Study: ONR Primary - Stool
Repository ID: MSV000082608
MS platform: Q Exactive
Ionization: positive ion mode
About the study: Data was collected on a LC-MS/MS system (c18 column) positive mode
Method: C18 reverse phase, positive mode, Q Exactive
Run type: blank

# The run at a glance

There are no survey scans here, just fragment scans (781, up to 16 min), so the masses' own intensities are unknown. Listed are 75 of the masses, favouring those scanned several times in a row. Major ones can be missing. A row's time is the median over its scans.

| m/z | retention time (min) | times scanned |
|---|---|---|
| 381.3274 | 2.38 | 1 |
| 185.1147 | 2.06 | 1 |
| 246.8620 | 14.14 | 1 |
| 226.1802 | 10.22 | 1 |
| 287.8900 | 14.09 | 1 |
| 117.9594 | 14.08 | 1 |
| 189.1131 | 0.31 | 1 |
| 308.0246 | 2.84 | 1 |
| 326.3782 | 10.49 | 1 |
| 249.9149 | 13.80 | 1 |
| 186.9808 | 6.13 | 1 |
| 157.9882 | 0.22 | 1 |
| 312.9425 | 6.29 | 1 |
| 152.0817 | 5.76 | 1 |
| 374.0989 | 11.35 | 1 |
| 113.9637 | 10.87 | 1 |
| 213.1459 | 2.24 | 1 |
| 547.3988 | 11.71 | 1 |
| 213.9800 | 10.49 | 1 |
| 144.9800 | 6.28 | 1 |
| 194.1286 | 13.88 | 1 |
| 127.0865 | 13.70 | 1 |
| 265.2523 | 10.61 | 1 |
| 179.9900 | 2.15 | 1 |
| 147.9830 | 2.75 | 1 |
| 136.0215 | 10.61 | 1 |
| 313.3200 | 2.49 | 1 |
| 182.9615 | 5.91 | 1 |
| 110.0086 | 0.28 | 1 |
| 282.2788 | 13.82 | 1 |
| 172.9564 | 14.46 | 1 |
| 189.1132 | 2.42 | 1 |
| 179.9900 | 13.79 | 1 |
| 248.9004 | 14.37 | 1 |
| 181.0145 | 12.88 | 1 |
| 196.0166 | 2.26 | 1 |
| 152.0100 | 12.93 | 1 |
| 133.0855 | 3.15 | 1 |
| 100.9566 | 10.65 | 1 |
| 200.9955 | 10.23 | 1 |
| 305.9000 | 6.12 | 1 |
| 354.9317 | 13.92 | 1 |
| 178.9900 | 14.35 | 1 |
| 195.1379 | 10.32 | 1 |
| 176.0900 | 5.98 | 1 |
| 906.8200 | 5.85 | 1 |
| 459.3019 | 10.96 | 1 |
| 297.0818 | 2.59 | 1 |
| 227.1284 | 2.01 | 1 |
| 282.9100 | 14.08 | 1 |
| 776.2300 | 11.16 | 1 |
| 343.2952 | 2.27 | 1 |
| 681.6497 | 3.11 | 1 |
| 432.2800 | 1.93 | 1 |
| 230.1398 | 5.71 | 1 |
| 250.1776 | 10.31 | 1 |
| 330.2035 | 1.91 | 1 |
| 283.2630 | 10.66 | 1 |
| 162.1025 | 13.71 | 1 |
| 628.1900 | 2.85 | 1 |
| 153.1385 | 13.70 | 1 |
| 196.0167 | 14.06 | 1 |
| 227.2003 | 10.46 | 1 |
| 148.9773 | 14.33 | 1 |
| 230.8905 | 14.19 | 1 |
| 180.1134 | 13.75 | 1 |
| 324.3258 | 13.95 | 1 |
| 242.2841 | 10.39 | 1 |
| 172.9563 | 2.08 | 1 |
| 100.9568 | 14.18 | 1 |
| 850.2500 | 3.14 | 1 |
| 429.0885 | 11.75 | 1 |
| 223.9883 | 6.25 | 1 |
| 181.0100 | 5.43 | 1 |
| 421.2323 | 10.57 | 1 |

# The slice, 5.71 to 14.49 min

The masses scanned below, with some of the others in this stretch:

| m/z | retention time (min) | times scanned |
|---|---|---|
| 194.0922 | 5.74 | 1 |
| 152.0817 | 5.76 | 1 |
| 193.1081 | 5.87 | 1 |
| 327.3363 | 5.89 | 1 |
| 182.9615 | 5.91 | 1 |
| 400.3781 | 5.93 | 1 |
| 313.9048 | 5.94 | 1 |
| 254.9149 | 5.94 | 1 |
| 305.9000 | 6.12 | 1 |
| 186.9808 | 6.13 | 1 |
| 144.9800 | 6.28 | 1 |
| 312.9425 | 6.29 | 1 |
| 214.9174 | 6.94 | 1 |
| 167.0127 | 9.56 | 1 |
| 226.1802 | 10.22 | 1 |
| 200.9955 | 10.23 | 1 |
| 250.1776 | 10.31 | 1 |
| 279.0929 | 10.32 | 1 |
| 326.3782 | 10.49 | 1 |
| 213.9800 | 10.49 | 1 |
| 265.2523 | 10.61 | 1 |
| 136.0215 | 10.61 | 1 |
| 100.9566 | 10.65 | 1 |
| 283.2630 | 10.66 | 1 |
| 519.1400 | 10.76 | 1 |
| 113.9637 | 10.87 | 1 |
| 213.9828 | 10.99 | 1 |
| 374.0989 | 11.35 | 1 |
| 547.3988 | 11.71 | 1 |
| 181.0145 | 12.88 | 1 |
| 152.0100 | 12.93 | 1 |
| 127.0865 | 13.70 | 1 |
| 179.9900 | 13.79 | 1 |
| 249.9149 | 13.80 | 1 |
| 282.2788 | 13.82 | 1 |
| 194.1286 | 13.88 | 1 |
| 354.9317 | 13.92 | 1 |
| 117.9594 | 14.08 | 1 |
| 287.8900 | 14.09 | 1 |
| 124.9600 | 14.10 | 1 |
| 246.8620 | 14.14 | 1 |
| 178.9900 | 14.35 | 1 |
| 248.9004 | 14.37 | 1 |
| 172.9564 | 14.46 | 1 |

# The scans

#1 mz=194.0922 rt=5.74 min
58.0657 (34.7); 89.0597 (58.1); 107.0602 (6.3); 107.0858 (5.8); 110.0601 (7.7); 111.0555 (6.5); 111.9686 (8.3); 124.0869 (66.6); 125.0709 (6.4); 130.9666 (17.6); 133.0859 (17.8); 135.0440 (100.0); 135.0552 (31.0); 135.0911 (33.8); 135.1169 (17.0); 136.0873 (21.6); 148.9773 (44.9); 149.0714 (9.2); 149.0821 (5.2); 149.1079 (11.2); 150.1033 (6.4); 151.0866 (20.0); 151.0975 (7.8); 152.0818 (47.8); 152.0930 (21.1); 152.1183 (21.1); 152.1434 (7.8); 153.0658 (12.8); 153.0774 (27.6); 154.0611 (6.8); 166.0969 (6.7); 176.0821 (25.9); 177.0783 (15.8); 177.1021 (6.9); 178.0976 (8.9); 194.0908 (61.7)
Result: Ion formula C9H12N3O2+; adduct and structure open.
Peaks:
  58.0657 C3H8N+
  107.0602 C6H7N2+
  107.0858 C8H11+
  110.0601 C6H8NO+
  111.0555 C5H7N2O+
  124.0869 C6H10N3+
  125.0709 C6H9N2O+
  135.0440 C8H7O2+
  135.0552 C7H7N2O+
  135.0911 C8H11N2+
  136.0873 C7H10N3+
  149.0714 C8H9N2O+
  150.1033 C8H12N3+
  151.0866 C8H11N2O+
  152.0818 C7H10N3O+
  153.0658 C7H9N2O2+
  153.0774 C8H11NO2+•
  154.0611 C6H8N3O2+
  166.0969 C8H12N3O+
  176.0821 C9H10N3O+
  194.0908 precursor

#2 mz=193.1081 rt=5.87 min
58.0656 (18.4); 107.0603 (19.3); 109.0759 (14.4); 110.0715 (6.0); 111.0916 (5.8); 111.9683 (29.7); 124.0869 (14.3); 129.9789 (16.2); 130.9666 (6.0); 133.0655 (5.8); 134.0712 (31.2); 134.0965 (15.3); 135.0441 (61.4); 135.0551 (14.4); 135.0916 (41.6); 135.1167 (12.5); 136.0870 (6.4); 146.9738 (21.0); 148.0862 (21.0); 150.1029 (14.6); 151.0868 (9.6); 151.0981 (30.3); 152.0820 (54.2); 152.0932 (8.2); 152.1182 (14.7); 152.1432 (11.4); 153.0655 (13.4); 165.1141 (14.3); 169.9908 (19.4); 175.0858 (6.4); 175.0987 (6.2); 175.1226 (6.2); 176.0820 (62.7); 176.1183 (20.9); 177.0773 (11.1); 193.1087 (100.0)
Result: Best ion formula, uncertain: C9H13N4O+. Another ion of the same compound would help confirm this.
Peaks:
  58.0656 C3H8N+
  107.0603 C6H7N2+
  109.0759 C6H9N2+
  110.0715 C5H8N3+
  111.0916 C6H11N2+
  124.0869 C6H10N3+
  134.0712 C7H8N3+
  135.0551 C7H7N2O+
  135.0916 C8H11N2+
  136.0870 C7H10N3+
  148.0862 C8H10N3+
  150.1029 C8H12N3+
  151.0868 C8H11N2O+
  151.0981 C7H11N4+
  152.0820 C7H10N3O+
  165.1141 C8H13N4+
  175.0987 C9H11N4+
  176.0820 C9H10N3O+
  177.0773 C8H9N4O+
  193.1087 precursor

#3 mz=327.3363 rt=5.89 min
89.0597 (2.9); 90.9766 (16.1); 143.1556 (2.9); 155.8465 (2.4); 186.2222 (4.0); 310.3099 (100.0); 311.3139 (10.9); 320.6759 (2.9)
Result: Likely formula C20H42N2O ([M+H]+, ion C20H43N2O+).
Chance of each structure for C20H42N2O [M+H]+:
  N-(2-aminoethyl)octadecanamide, CCCCCCCCCCCCCCCCCC(=O)NCCN (0.46)
  not listed (0.54)
Peaks:
  310.3099 C20H40NO+

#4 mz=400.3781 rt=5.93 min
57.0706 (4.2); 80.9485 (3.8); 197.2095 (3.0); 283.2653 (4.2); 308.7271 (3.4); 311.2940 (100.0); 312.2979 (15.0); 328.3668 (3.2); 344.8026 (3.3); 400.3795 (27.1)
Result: Tentative formulas, best first: C24H50NO3+ 0.62. Top candidate: [M+H]+ of C24H49NO3. Assuming C24H50NO3+: assigned ions: 311.2940 C20H39O2+, 57.0706 C4H9+.

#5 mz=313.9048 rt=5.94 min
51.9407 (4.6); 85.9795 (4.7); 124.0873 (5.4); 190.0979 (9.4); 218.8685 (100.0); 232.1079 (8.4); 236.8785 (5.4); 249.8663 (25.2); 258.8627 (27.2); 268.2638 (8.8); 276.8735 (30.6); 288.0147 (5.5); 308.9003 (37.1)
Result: Reads as inorganic or metal-containing ion.

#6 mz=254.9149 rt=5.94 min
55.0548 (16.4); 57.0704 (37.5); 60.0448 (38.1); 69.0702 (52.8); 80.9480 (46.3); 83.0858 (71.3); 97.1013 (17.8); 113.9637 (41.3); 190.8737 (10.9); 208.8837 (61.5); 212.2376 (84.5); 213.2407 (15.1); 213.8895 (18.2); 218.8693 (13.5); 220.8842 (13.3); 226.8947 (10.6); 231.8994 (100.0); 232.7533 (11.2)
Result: Reads as inorganic or metal-containing ion. A better scan would help confirm this.

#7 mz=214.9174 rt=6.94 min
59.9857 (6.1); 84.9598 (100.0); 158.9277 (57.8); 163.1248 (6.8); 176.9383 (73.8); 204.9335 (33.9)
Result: Reads as inorganic or metal-containing ion.

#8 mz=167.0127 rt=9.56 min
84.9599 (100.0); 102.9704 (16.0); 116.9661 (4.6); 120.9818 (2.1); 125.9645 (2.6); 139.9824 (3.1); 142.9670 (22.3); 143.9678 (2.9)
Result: Probably not a sample metabolite as such: calcium adduct ion, CaC5H7N2O2+.

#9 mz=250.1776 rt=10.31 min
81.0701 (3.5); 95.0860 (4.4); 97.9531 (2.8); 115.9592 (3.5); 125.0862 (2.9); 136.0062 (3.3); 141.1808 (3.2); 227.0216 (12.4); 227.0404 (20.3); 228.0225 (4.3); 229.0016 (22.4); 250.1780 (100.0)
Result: Ion formula C13H25NNaO2+; adduct and structure open. Another ion of the same compound would help confirm this.

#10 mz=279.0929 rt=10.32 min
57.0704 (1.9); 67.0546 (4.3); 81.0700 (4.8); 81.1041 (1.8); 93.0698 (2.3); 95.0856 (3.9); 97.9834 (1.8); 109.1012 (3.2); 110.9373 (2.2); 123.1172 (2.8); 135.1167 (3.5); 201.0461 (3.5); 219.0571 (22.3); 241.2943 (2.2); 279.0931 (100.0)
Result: Ion formula C18H16OP+; adduct and structure open.

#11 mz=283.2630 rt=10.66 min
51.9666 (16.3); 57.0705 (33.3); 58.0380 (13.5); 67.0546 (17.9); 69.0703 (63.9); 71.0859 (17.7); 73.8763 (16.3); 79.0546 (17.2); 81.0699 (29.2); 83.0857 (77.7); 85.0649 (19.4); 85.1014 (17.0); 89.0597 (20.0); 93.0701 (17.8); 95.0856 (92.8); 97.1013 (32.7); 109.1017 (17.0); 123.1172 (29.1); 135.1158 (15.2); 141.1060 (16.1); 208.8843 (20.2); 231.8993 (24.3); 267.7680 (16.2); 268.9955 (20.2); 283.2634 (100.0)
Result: Likely formula C18H34O2 ([M+H]+, ion C18H35O2+).
Peaks:
  57.0705 C4H9+
  67.0546 C5H7+
  69.0703 C5H9+
  71.0859 C5H11+
  79.0546 C6H7+
  81.0699 C6H9+
  83.0857 C6H11+
  85.0649 C5H9O+
  85.1014 C6H13+
  93.0701 C7H9+
  95.0856 C7H11+
  97.1013 C7H13+
  109.1017 C8H13+
  123.1172 C9H15+
  135.1158 C10H15+
  283.2634 precursor

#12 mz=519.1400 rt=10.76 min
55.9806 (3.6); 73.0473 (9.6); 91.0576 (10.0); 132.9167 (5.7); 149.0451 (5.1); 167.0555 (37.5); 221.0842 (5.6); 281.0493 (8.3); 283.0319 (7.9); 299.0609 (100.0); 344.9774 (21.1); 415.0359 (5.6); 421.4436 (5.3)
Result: Reads as siloxane background ion.

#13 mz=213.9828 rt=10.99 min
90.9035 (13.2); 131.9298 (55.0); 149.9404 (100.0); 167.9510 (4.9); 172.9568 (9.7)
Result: Reads as inorganic or metal-containing ion.

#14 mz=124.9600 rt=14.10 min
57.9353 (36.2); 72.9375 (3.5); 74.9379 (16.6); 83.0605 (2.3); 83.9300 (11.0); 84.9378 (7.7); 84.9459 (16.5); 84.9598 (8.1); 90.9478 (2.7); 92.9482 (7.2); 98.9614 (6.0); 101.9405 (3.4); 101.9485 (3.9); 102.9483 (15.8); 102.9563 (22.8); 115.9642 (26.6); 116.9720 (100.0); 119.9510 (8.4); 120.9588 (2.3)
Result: Reads as inorganic or metal-containing ion.

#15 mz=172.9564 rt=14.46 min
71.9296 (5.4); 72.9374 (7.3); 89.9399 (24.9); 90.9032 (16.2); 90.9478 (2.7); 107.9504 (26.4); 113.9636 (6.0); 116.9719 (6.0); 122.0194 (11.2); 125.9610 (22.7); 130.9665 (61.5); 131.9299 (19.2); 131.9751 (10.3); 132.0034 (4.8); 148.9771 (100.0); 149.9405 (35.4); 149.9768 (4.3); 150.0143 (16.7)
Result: Reads as inorganic or metal-containing ion.

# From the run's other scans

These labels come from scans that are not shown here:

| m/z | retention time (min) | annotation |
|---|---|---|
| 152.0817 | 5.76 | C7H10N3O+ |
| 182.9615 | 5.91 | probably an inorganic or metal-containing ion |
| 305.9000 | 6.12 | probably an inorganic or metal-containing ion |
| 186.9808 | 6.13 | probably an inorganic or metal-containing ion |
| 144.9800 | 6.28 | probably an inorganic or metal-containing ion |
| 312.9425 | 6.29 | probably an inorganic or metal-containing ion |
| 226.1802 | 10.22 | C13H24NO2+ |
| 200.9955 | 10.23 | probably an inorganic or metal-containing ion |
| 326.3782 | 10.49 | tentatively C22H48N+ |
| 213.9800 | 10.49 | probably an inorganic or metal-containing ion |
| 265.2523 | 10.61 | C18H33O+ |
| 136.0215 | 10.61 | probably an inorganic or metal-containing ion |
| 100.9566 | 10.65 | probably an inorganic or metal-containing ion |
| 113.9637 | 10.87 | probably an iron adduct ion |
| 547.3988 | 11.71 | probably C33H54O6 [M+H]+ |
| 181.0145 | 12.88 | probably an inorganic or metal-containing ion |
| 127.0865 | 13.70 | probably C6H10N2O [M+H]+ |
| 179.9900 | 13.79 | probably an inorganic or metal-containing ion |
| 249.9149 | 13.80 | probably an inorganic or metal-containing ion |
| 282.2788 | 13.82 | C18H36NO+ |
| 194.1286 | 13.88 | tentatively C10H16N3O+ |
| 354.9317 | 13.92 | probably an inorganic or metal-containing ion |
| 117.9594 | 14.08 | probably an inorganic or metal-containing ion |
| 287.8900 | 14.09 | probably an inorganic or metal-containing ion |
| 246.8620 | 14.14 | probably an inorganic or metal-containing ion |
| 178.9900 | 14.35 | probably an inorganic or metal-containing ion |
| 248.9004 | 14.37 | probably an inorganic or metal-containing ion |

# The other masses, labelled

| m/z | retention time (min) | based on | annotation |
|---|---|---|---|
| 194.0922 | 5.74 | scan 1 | C9H12N3O2+ |
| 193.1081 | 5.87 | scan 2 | tentatively C9H13N4O+ |
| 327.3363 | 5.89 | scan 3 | probably C20H42N2O [M+H]+ |
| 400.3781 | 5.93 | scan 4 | unassigned |
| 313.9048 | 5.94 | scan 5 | probably an inorganic or metal-containing ion |
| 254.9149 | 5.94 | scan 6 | probably an inorganic or metal-containing ion |
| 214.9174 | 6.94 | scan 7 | probably an inorganic or metal-containing ion |
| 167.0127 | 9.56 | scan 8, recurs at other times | probably a calcium adduct ion (perhaps background, or a peak's tail) |
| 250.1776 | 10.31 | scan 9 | probably C13H25NNaO2+ |
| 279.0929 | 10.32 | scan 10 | probably C18H16OP+ |
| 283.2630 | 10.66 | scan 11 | probably C18H34O2 [M+H]+ |
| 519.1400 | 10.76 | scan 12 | probably a siloxane background ion |
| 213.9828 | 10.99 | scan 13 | probably an inorganic or metal-containing ion |
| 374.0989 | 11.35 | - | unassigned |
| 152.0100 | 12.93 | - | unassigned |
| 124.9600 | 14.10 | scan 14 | probably an inorganic or metal-containing ion |
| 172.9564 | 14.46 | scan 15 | probably an inorganic or metal-containing ion |